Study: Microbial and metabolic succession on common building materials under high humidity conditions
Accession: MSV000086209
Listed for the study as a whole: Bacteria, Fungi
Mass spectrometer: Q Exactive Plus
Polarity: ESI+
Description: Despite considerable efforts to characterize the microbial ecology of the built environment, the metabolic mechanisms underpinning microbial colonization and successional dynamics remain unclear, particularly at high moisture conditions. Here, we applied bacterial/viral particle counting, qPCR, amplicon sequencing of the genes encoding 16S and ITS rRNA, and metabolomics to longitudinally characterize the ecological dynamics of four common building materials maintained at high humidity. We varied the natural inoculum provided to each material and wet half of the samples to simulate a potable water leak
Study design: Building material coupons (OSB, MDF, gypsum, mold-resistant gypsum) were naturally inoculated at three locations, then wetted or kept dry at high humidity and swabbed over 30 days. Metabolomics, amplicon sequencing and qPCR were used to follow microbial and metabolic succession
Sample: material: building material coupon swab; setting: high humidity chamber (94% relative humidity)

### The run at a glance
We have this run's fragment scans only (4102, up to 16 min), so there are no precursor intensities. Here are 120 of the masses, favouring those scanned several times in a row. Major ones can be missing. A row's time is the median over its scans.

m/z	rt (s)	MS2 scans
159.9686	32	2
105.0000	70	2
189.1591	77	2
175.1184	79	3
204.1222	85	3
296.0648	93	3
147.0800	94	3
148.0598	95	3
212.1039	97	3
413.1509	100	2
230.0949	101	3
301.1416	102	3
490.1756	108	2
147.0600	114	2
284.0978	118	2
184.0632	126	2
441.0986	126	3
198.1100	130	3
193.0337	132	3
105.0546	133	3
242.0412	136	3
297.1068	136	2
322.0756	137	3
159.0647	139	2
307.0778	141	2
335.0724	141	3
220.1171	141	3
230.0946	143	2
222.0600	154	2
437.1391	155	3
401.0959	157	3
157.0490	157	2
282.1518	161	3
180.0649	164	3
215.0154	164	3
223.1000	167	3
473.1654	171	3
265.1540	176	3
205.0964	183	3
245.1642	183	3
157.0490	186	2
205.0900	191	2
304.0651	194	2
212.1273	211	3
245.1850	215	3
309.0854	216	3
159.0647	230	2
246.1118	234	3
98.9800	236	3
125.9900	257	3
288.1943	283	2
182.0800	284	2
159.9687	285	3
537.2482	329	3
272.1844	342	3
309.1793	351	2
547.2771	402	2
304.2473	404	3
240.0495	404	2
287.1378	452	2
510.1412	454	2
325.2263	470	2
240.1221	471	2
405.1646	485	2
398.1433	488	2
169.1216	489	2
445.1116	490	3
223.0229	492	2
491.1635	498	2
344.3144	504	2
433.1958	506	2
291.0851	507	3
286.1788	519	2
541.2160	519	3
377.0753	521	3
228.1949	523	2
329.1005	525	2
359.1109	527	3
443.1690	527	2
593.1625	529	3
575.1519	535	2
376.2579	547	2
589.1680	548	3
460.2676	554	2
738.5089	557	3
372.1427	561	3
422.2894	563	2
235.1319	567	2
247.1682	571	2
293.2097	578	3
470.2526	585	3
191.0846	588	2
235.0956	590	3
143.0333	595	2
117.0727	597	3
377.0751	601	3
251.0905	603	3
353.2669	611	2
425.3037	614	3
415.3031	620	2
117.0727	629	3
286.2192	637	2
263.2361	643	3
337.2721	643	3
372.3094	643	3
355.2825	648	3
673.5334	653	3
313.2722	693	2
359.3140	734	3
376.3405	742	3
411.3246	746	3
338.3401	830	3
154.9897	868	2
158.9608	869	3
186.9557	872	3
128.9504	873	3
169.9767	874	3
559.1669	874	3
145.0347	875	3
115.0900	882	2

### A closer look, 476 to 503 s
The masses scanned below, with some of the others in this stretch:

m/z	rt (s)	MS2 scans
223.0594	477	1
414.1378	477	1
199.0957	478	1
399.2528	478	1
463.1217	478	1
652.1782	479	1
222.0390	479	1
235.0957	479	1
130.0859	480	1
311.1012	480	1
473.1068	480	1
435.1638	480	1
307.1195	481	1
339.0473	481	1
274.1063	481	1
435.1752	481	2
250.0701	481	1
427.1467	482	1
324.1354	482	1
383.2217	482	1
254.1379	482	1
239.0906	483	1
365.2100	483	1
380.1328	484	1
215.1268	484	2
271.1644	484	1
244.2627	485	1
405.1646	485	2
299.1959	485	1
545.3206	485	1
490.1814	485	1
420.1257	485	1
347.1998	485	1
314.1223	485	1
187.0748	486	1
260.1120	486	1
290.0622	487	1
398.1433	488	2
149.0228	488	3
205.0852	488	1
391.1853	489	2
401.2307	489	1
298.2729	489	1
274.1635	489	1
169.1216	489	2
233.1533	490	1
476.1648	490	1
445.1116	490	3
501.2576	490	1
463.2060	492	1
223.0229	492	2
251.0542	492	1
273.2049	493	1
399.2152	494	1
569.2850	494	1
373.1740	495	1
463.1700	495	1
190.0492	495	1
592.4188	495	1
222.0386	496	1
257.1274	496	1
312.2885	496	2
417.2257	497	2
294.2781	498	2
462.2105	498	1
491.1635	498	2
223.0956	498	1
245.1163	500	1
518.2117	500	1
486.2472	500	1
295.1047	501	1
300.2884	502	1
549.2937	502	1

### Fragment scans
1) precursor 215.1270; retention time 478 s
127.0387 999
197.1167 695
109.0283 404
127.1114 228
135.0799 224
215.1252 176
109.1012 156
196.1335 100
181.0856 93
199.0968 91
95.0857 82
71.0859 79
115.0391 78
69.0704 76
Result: Likely formula C11H18O4 ([M+H]+, ion C11H19O4+). Confidence 0.97.
Assigned peaks: 69.0704 C5H9+ (loss of C6H10O4); 71.0859 C5H11+ (loss of C6H8O4); 95.0857 C7H11+ (loss of C4H8O4); 109.0283 C6H5O2+; 109.1012 C8H13+ (loss of C3H6O4); 115.0391 C5H7O3+ (loss of C6H12O); 127.0387 C6H7O3+ (loss of C5H12O); 127.1114 C8H15O+ (loss of C3H4O3); 135.0799 C9H11O+; 181.0856 C10H13O3+; 197.1167 C11H17O3+ (loss of H2O); 199.0968 C10H15O4+ (loss of CH4); 215.1252 C11H19O4+ (precursor)

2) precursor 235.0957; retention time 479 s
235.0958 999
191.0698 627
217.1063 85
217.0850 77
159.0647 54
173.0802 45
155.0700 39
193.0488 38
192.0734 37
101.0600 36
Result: The ion is C13H15O4+. Confidence 1.00.
Assigned peaks: 101.0600 C5H9O2+ (loss of C8H6O2); 155.0700 C8H11O3+ (loss of C5H4O); 159.0647 C7H11O4+ (loss of C6H4); 191.0698 C11H11O3+ (loss of C2H4O); 193.0488 C10H9O4+ (loss of C3H6); 217.0850 C13H13O3+ (loss of H2O); 235.0958 C13H15O4+ (precursor)

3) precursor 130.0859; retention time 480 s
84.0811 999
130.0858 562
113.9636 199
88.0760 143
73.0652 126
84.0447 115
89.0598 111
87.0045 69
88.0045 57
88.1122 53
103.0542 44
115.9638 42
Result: Likely formula C6H11NO2 ([M+H]+, ion C6H12NO2+). Confidence 0.97. Likely class: Carboxylic acids and derivatives.
Assigned peaks: 73.0652 C4H9O+ (loss of C2H3NO); 84.0447 C4H6NO+ (loss of C2H6O); 84.0811 C5H10N+ (loss of CH2O2); 88.0760 C4H10NO+ (loss of C2H2O); 89.0598 C4H9O2+ (loss of C2H3N); 130.0858 C6H12NO2+ (precursor)
Ranked candidates for C6H11NO2 [M+H]+: Pipecolic acid, O=C(O)C1CCCCN1: 0.19; cycloleucine, NC1(C(=O)O)CCCC1: 0.07; N-Methyl-L-proline, CN1CCCC1C(=O)O: 0.04; 2-iminohexanoic acid, CCCCC(=N)C(=O)O: 0.04; something else: 0.66

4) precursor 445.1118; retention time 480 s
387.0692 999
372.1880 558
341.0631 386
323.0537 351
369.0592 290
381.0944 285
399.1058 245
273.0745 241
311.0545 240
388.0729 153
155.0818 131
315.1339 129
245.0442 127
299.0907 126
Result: Likely formula C22H20O10 ([M+H]+, ion C22H21O10+). Confidence 0.93.
Assigned peaks: 245.0442 C13H9O5+; 273.0745 C15H13O5+ (loss of C7H8O5); 299.0907 C17H15O5+ (loss of C5H6O5); 311.0545 C17H11O6+ (loss of C5H10O4); 323.0537 C18H11O6+ (loss of C4H10O4); 369.0592 C19H13O8+ (loss of C3H8O2); 387.0692 C19H15O9+ (loss of C3H6O); 399.1058 C21H19O8+ (loss of CH2O2)

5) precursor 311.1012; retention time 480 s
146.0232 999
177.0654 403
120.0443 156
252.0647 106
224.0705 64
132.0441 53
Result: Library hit: Cyclopenol; C17H14N2O4; [M+H]+; CN1C(=O)c2ccccc2NC(=O)C12OC2c1cccc(O)c1. Class: Benzodiazepines.
Assigned peaks: 120.0443 C7H6NO+ (loss of C10H9NO3); 132.0441 C8H6NO+ (loss of C9H9NO3); 177.0654 C9H9N2O2+ (loss of C8H6O2); 224.0705 C14H10NO2+ (loss of C3H5NO2); 252.0647 C15H10NO3+ (loss of C2H5NO)

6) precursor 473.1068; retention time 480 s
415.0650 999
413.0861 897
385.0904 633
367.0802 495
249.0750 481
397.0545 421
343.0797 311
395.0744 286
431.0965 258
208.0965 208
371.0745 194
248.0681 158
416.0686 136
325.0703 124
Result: Likely formula C23H20O11 ([M+H]+, ion C23H21O11+). Confidence 0.94.
Assigned peaks: 248.0681 C13H12O5+•; 249.0750 C13H13O5+; 325.0703 C18H13O6+ (loss of C5H8O5); 343.0797 C18H15O7+ (loss of C5H6O4); 367.0802 C20H15O7+ (loss of C3H6O4); 371.0745 C19H15O8+ (loss of C4H6O3); 385.0904 C20H17O8+ (loss of C3H4O3); 395.0744 C21H15O8+ (loss of C2H6O3); 397.0545 C20H13O9+ (loss of C3H8O2); 413.0861 C21H17O9+ (loss of C2H4O2); 415.0650 C20H15O10+ (loss of C3H6O); 431.0965 C21H19O10+ (loss of C2H2O)

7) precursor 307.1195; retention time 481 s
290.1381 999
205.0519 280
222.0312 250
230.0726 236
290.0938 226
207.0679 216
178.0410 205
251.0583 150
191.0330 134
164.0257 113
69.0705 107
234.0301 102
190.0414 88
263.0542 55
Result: Neutral losses: NH3 to 290.0938, C4H8 to 251.0583. Small ions: 69.0705 C5H9+.

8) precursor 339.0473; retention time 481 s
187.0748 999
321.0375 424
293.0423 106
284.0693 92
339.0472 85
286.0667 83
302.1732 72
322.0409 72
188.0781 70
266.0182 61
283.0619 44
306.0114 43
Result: Neutral losses: H2O to 321.0375, CH2O2 to 293.0423.

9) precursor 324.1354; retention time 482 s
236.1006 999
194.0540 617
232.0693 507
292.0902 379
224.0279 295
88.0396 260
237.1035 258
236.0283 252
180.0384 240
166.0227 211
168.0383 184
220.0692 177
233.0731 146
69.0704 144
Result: Small ions: 88.0396 C3H6NO2+, 69.0704 C5H9+.

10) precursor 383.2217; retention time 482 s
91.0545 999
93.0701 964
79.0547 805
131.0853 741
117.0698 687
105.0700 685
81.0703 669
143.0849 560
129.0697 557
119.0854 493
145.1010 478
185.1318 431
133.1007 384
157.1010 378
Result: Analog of Bufarenogin (CC12CCC(O)CC1CCC1C2C(=O)C(O)C2(C)C(c3ccc(=O)oc3)CCC12O); mass difference -34.0055, -H2O2. (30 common, 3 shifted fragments) That gives C24H30O4 ([M+H]+). Treat the relationship as a lead only.
Assigned peaks: 79.0547 C6H7+; 81.0703 C6H9+; 91.0545 C7H7+; 93.0701 C7H9+; 105.0700 C8H9+; 117.0698 C9H9+; 119.0854 C9H11+; 129.0697 C10H9+; 131.0853 C10H11+; 133.1007 C10H13+; 143.0849 C11H11+; 145.1010 C11H13+; 157.1010 C12H13+

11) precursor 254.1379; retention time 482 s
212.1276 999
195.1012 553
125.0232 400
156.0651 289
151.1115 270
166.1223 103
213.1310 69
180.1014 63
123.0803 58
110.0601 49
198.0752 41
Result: [M+H]+ of N-[1-(4-methoxy-6-oxopyran-2-yl)-2-methylbutyl]acetamide (C13H19NO4); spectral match. CCC(C)C(NC(C)=O)c1cc(OC)cc(=O)o1.
Assigned peaks: 110.0601 C6H8NO+ (loss of C7H12O3); 123.0803 C8H11O+ (loss of C5H9NO3); 125.0232 C6H5O3+ (piece *c1cc(OC)cc(=O)o1); 151.1115 C10H15O+ (loss of C3H5NO3); 156.0651 C7H10NO3+ (loss of C6H10O); 166.1223 C10H16NO+ (loss of C3H4O3); 180.1014 C10H14NO2+ (loss of C3H6O2); 195.1012 C11H15O3+ (piece *C(c1cc(OC)cc(=O)o1)C(C)CC); 198.0752 C9H12NO4+ (piece *C(NC(C)=O)c1cc(OC)cc(=O)o1); 212.1276 C11H18NO3+ (loss of C2H2O)

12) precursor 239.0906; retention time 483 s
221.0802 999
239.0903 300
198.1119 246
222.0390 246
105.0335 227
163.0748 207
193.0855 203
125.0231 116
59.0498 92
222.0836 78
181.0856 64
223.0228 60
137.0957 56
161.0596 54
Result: Likely formula C12H14O5 ([M+H]+, ion C12H15O5+). Confidence 0.98.
Assigned peaks: 59.0498 C3H7O+ (loss of C9H8O4); 105.0335 C7H5O+ (loss of C5H10O4); 125.0231 C6H5O3+ (loss of C6H10O2); 137.0957 C9H13O+ (loss of C3H2O4); 161.0596 C10H9O2+ (loss of C2H6O3); 163.0748 C10H11O2+ (loss of C2H4O3); 181.0856 C10H13O3+ (loss of C2H2O2); 193.0855 C11H13O3+ (loss of CH2O2); 221.0802 C12H13O4+ (loss of H2O); 239.0903 C12H15O5+ (precursor)

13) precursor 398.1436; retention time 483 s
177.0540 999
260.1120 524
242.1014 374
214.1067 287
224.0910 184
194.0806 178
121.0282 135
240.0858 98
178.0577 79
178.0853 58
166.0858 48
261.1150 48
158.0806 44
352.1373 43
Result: The ion is C18H24NO9+. Confidence 1.00. Likely class: Carboxylic acids and derivatives.
Assigned peaks: 121.0282 C7H5O2+; 158.0806 C7H12NO3+; 166.0858 C9H12NO2+; 177.0540 C10H9O3+; 178.0853 C10H12NO2+; 194.0806 C10H12NO3+; 214.1067 C10H16NO4+ (loss of C8H8O5); 224.0910 C11H14NO4+ (loss of C7H10O5); 240.0858 C11H14NO5+ (loss of C7H10O4); 242.1014 C11H16NO5+ (loss of C7H8O4); 260.1120 C11H18NO6+ (loss of C7H6O3); 352.1373 C17H22NO7+ (loss of CH2O2)

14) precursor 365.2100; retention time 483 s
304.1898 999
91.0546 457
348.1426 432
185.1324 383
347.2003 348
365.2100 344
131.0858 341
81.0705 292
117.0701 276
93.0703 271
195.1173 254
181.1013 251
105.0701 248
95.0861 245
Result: Appears at about the same time as scan 10, and the two masses fit one molecule, C24H30O4, as [M+H]+ there and [M+H-H2O]+ here. That would make the ion C24H29O3+.
Assigned peaks: 81.0705 C6H9+; 91.0546 C7H7+; 93.0703 C7H9+; 95.0861 C7H11+; 105.0701 C8H9+; 117.0701 C9H9+; 131.0858 C10H11+; 181.1013 C14H13+ (loss of C10H16O3); 185.1324 C14H17+ (loss of C10H12O3); 195.1173 C15H15+ (loss of C9H14O3); 347.2003 C24H27O2+ (loss of H2O); 365.2100 C24H29O3+ (precursor)

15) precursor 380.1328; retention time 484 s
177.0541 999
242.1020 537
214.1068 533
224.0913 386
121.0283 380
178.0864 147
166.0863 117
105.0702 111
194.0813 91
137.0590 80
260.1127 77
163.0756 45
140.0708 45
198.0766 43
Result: Tentative composition C18H22NO8+. Confidence 0.60.
Assigned peaks: 105.0702 C8H9+; 121.0283 C7H5O2+; 137.0590 C8H9O2+; 140.0708 C7H10NO2+; 163.0756 C10H11O2+; 166.0863 C9H12NO2+; 177.0541 C10H9O3+; 178.0864 C10H12NO2+; 194.0813 C10H12NO3+ (loss of C8H10O5); 198.0766 C9H12NO4+ (loss of C9H10O4); 214.1068 C10H16NO4+ (loss of C8H6O4); 224.0913 C11H14NO4+ (loss of C7H8O4); 242.1020 C11H16NO5+ (loss of C7H6O3); 260.1127 C11H18NO6+ (loss of C7H4O2)

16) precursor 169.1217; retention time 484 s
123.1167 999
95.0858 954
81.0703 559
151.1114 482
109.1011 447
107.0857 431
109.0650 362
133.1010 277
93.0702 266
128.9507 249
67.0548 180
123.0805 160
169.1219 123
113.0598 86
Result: The ion is C10H17O2+. Confidence 1.00.
Assigned peaks: 67.0548 C5H7+ (loss of C5H10O2); 81.0703 C6H9+ (loss of C4H8O2); 93.0702 C7H9+ (loss of C3H8O2); 95.0858 C7H11+ (loss of C3H6O2); 107.0857 C8H11+ (loss of C2H6O2); 109.0650 C7H9O+ (loss of C3H8O); 109.1011 C8H13+ (loss of C2H4O2); 113.0598 C6H9O2+ (loss of C4H8); 123.0805 C8H11O+ (loss of C2H6O); 123.1167 C9H15+ (loss of CH2O2); 133.1010 C10H13+ (loss of 2 H2O); 151.1114 C10H15O+ (loss of H2O); 169.1219 C10H17O2+ (precursor)

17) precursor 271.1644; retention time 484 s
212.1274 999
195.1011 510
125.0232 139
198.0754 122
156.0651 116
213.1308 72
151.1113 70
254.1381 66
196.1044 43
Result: Appears at about the same time as scan 11, and the two masses fit one molecule, C13H19NO4, as [M+H]+ there and [M+NH4]+ here. So this ion is probably C13H23N2O4+.
Assigned peaks: 125.0232 C6H5O3+ (loss of C7H18N2O); 151.1113 C10H15O+ (loss of C3H8N2O3); 156.0651 C7H10NO3+ (loss of C6H13NO); 195.1011 C11H15O3+ (loss of C2H8N2O); 198.0754 C9H12NO4+ (loss of C4H11N); 212.1274 C11H18NO3+ (loss of C2H5NO); 254.1381 C13H20NO4+ (loss of NH3)
Ranked candidates for C13H19NO4 [M+NH4]+: N-[1-(4-methoxy-6-oxopyran-2-yl)-2-methylbutyl]acetamide, CCC(C)C(NC(C)=O)c1cc(OC)cc(=O)o1: 0.40; Campyrone B, COc1cc(C(CC(C)C)NC(C)=O)oc(=O)c1: 0.23; something else: 0.37

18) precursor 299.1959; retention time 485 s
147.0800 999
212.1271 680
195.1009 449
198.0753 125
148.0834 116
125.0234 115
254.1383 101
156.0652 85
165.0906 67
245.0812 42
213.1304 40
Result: Tentative composition C15H27N2O4+. Confidence 0.59.
Assigned peaks: 125.0234 C6H5O3+ (loss of C9H22N2O); 147.0800 C10H11O+; 156.0652 C7H10NO3+ (loss of C8H17NO); 165.0906 C10H13O2+ (loss of C5H14N2O2); 195.1009 C11H15O3+ (loss of C4H12N2O); 198.0753 C9H12NO4+ (loss of C6H15N); 212.1271 C11H18NO3+ (loss of C4H9NO); 254.1383 C13H20NO4+ (loss of C2H7N)

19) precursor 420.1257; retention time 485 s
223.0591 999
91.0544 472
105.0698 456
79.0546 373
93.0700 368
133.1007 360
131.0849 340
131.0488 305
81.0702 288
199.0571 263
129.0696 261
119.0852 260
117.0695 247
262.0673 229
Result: Likely formula C18H23NO9 ([M+Na]+, ion C18H23NNaO9+). This ion alone may not settle the call. Confidence 0.88.
Assigned peaks: 79.0546 C6H7+; 81.0702 C6H9+; 91.0544 C7H7+; 93.0700 C7H9+; 105.0698 C8H9+; 117.0695 C9H9+; 119.0852 C9H11+; 129.0696 C10H9+; 131.0488 C9H7O+; 131.0849 C10H11+; 133.1007 C10H13+; 199.0571 C7H12NaO5+; 223.0591 C11H11O5+ (loss of C7H12NNaO4); 262.0673 C11H13NNaO5+ (loss of C7H10O4)

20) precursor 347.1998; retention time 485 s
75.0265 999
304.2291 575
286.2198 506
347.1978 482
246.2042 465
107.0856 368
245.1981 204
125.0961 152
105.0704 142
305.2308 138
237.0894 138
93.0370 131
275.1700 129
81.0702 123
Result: Small ions: 125.0961 C8H13O+, 107.0856 C8H11+, 105.0704 C8H9+, 81.0702 C6H9+.

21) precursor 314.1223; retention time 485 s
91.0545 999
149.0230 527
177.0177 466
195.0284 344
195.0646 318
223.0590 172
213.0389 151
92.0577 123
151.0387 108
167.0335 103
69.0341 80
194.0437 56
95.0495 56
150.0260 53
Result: Tentative composition C14H20NO7+. Confidence 0.83.
Assigned peaks: 69.0341 C4H5O+; 91.0545 C7H7+; 95.0495 C6H7O+; 149.0230 C8H5O3+ (loss of C6H15NO4); 151.0387 C8H7O3+ (loss of C6H13NO4); 167.0335 C8H7O4+ (loss of C6H13NO3); 194.0437 C9H8NO4+ (loss of C5H12O3); 195.0284 C9H7O5+ (loss of C5H13NO2); 195.0646 C10H11O4+ (loss of C4H9NO3); 213.0389 C9H9O6+ (loss of C5H11NO); 223.0590 C11H11O5+ (loss of C3H9NO2)

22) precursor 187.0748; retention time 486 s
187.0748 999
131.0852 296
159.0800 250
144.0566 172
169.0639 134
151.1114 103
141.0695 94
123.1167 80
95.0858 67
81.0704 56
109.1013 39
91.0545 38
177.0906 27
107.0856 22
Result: The ion is C12H11O2+. Confidence 0.99.
Assigned peaks: 91.0545 C7H7+ (loss of C5H4O2); 131.0852 C10H11+ (loss of C2O2); 141.0695 C11H9+ (loss of CH2O2); 144.0566 C10H8O+•; 159.0800 C11H11O+ (loss of CO); 169.0639 C12H9O+ (loss of H2O); 187.0748 C12H11O2+ (precursor)

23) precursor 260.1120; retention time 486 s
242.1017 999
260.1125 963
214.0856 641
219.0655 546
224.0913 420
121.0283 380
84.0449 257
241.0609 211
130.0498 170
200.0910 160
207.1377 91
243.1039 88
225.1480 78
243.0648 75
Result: Tentative composition C11H18NO6+. Confidence 0.76.
Assigned peaks: 84.0449 C4H6NO+ (loss of C7H12O5); 121.0283 C7H5O2+; 130.0498 C5H8NO3+ (loss of C6H10O3); 200.0910 C9H14NO4+ (loss of C2H4O2); 224.0913 C11H14NO4+ (loss of 2 H2O); 242.1017 C11H16NO5+ (loss of H2O); 260.1125 C11H18NO6+ (precursor)

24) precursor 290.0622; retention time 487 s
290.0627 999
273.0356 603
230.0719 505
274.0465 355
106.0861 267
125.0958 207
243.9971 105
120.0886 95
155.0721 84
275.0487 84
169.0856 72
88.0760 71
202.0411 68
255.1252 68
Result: Neutral losses: NH3 to 273.0356. Small ions: 106.0861 C4H12NO2+, 88.0760 C4H10NO+.

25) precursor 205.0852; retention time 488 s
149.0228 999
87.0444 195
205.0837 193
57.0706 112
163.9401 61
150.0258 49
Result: The ion is C12H13O3+. Confidence 1.00.
Assigned peaks: 57.0706 C4H9+ (loss of C8H4O3); 87.0444 C4H7O2+ (loss of C8H6O); 149.0228 C8H5O3+ (loss of C4H8); 205.0837 C12H13O3+ (precursor)

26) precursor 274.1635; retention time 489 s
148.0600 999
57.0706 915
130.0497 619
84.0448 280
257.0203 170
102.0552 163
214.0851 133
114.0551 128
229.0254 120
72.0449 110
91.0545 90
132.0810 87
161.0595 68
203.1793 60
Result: Likely formula C13H23NO5 ([M+H]+, ion C13H24NO5+). Confidence 0.98. Likely class: Carboxylic acids and derivatives.
Assigned peaks: 57.0706 C4H9+; 72.0449 C3H6NO+; 84.0448 C4H6NO+ (loss of C9H18O4); 91.0545 C7H7+; 102.0552 C4H8NO2+ (loss of C9H16O3); 114.0551 C5H8NO2+ (loss of C8H16O3); 130.0497 C5H8NO3+ (loss of C8H16O2); 132.0810 C9H10N+; 148.0600 C5H10NO4+ (loss of C8H14O); 161.0595 C10H9O2+
Ranked candidates for C13H23NO5 [M+H]+: Glu-C8:0, CCCCCCCC(=O)NC(CCC(=O)O)C(=O)O: 0.10; something else: 0.90

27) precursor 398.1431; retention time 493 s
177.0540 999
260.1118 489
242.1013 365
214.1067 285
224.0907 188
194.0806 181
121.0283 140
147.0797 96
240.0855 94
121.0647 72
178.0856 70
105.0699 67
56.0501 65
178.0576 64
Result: Appears at about the same time as scan 19, and together they fit one molecule, C18H23NO9, as [M+Na]+ there and [M+H]+ here. So this ion is probably C18H24NO9+.
Assigned peaks: 56.0501 C3H6N+; 105.0699 C8H9+; 121.0283 C7H5O2+; 121.0647 C8H9O+; 147.0797 C10H11O+; 177.0540 C10H9O3+; 178.0856 C10H12NO2+; 194.0806 C10H12NO3+; 214.1067 C10H16NO4+ (loss of C8H8O5); 224.0907 C11H14NO4+ (loss of C7H10O5); 240.0855 C11H14NO5+ (loss of C7H10O4); 242.1013 C11H16NO5+ (loss of C7H8O4); 260.1118 C11H18NO6+ (loss of C7H6O3)

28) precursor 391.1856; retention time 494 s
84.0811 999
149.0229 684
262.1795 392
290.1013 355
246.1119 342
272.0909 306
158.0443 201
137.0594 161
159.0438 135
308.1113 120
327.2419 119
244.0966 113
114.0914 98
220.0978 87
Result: Tentative composition C20H27N2O6+. This ion alone may not settle the call. Confidence 0.83.
Assigned peaks: 84.0811 C5H10N+; 114.0914 C6H12NO+; 137.0594 C8H9O2+; 149.0229 C8H5O3+; 158.0443 C6H8NO4+; 159.0438 C10H7O2+; 244.0966 C14H14NO3+ (loss of C6H13NO3); 246.1119 C14H16NO3+ (loss of C6H11NO3); 262.1795 C16H24NO2+ (loss of C4H3NO4); 272.0909 C15H14NO4+ (loss of C5H13NO2); 290.1013 C15H16NO5+ (loss of C5H11NO); 308.1113 C15H18NO6+ (loss of C5H9N)

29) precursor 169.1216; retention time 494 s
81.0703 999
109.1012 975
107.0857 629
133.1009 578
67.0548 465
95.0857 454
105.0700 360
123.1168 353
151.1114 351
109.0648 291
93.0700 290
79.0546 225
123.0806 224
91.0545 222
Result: The ion is C10H17O2+. Confidence 1.00.
Assigned peaks: 67.0548 C5H7+ (loss of C5H10O2); 79.0546 C6H7+ (loss of C4H10O2); 81.0703 C6H9+ (loss of C4H8O2); 91.0545 C7H7+; 93.0700 C7H9+ (loss of C3H8O2); 95.0857 C7H11+ (loss of C3H6O2); 105.0700 C8H9+; 107.0857 C8H11+ (loss of C2H6O2); 109.0648 C7H9O+ (loss of C3H8O); 109.1012 C8H13+ (loss of C2H4O2); 123.0806 C8H11O+ (loss of C2H6O); 123.1168 C9H15+ (loss of CH2O2); 133.1009 C10H13+ (loss of 2 H2O); 151.1114 C10H15O+ (loss of H2O)

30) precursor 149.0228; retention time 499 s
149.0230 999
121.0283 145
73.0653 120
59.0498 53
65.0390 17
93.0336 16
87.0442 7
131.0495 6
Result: The ion is C8H5O3+. Confidence 1.00.
Assigned peaks: 65.0390 C5H5+ (loss of C3O3); 93.0336 C6H5O+ (loss of C2O2); 121.0283 C7H5O2+ (loss of CO); 149.0230 C8H5O3+ (precursor)

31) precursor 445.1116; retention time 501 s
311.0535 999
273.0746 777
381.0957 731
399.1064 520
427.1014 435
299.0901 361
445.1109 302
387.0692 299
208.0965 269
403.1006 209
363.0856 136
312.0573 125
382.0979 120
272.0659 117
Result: Likely formula C22H20O10 ([M+H]+, ion C22H21O10+). Confidence 0.83.
Assigned peaks: 273.0746 C15H13O5+ (loss of C7H8O5); 299.0901 C17H15O5+ (loss of C5H6O5); 311.0535 C17H11O6+ (loss of C5H10O4); 363.0856 C21H15O6+; 381.0957 C21H17O7+ (loss of CH2O2 + H2O); 387.0692 C19H15O9+ (loss of C3H6O); 399.1064 C21H19O8+ (loss of CH2O2); 403.1006 C20H19O9+ (loss of C2H2O); 427.1014 C22H19O9+ (loss of H2O); 445.1109 C22H21O10+ (precursor)

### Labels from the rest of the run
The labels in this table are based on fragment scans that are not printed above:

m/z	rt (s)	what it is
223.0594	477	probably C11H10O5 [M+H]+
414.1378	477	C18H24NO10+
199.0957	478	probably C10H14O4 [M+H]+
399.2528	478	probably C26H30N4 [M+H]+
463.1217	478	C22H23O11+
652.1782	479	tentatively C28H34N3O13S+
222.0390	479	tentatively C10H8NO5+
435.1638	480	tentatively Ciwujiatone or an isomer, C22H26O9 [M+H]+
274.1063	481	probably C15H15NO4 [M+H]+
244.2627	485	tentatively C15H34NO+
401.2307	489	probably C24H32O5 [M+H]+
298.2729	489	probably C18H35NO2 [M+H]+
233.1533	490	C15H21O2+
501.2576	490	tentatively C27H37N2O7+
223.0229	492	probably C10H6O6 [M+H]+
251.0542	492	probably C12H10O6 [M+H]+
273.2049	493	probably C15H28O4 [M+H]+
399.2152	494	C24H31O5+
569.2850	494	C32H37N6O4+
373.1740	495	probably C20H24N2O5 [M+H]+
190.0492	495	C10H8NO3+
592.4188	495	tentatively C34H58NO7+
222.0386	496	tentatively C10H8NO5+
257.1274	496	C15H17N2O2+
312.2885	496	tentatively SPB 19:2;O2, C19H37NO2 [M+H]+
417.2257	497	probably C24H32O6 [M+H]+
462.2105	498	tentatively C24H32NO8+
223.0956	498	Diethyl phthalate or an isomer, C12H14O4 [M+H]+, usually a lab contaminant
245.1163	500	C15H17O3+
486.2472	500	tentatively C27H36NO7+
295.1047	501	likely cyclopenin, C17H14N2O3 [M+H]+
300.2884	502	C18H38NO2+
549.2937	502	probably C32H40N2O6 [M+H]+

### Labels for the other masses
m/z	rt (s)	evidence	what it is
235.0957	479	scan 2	C13H15O4+
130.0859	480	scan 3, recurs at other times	probably C6H11NO2 [M+H]+ (perhaps background, or a peak's tail)
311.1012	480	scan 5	putatively Cyclopenol, C17H14N2O4 [M+H]+
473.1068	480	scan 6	probably C23H20O11 [M+H]+
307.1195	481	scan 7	unknown
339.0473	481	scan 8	unknown
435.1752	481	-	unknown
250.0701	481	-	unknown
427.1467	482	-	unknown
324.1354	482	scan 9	unknown
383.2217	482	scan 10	probably C24H30O4 [M+H]+
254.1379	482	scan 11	putatively N-[1-(4-methoxy-6-oxopyran-2-yl)-2-methylbutyl]acetamide, C13H19NO4 [M+H]+
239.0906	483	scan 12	probably C12H14O5 [M+H]+
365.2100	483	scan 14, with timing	probably [M+H-H2O]+ of the molecule that gives 383.2217 (C24H30O4)
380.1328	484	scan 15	tentatively C18H22NO8+
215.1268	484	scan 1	probably C11H18O4 [M+H]+
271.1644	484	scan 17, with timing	probably [M+NH4]+ of the molecule that gives 254.1379 (C13H19NO4)
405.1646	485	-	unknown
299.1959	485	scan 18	tentatively C15H27N2O4+
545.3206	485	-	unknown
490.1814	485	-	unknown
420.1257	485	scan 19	probably C18H23NO9 [M+Na]+
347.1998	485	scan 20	unknown
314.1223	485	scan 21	tentatively C14H20NO7+
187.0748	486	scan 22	C12H11O2+
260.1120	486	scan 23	tentatively C11H18NO6+
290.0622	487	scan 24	unknown
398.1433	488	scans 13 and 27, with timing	probably [M+H]+ of the molecule that gives 420.1257 (C18H23NO9)
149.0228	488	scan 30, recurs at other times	C8H5O3+ (perhaps background, or a peak's tail)
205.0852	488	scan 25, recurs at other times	C12H13O3+ (perhaps background, or a peak's tail)
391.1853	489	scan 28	tentatively C20H27N2O6+
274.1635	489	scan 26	probably C13H23NO5 [M+H]+
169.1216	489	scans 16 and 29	C10H17O2+
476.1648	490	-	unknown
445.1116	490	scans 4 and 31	probably C22H20O10 [M+H]+
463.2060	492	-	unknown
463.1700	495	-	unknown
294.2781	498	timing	probably [M+H-H2O]+ of the molecule that gives 312.2885 (tentatively SPB 19:2;O2)
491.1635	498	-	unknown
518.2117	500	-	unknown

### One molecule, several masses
- At 482 s, 2 masses probably come from one molecule, C24H30O4: 383.2217 [M+H]+ and 365.2100 [M+H-H2O]+.
- At 482 s, 2 masses probably come from one molecule, putatively N-[1-(4-methoxy-6-oxopyran-2-yl)-2-methylbutyl]acetamide (C13H19NO4): 254.1379 [M+H]+ and 271.1644 [M+NH4]+.
- At 485 s, 2 masses probably come from one molecule, C18H23NO9: 420.1257 [M+Na]+ and 398.1433 [M+H]+.
- At 496 s, 2 masses probably come from one molecule, tentatively SPB 19:2;O2 (C19H37NO2): 312.2885 [M+H]+ and 294.2781 [M+H-H2O]+.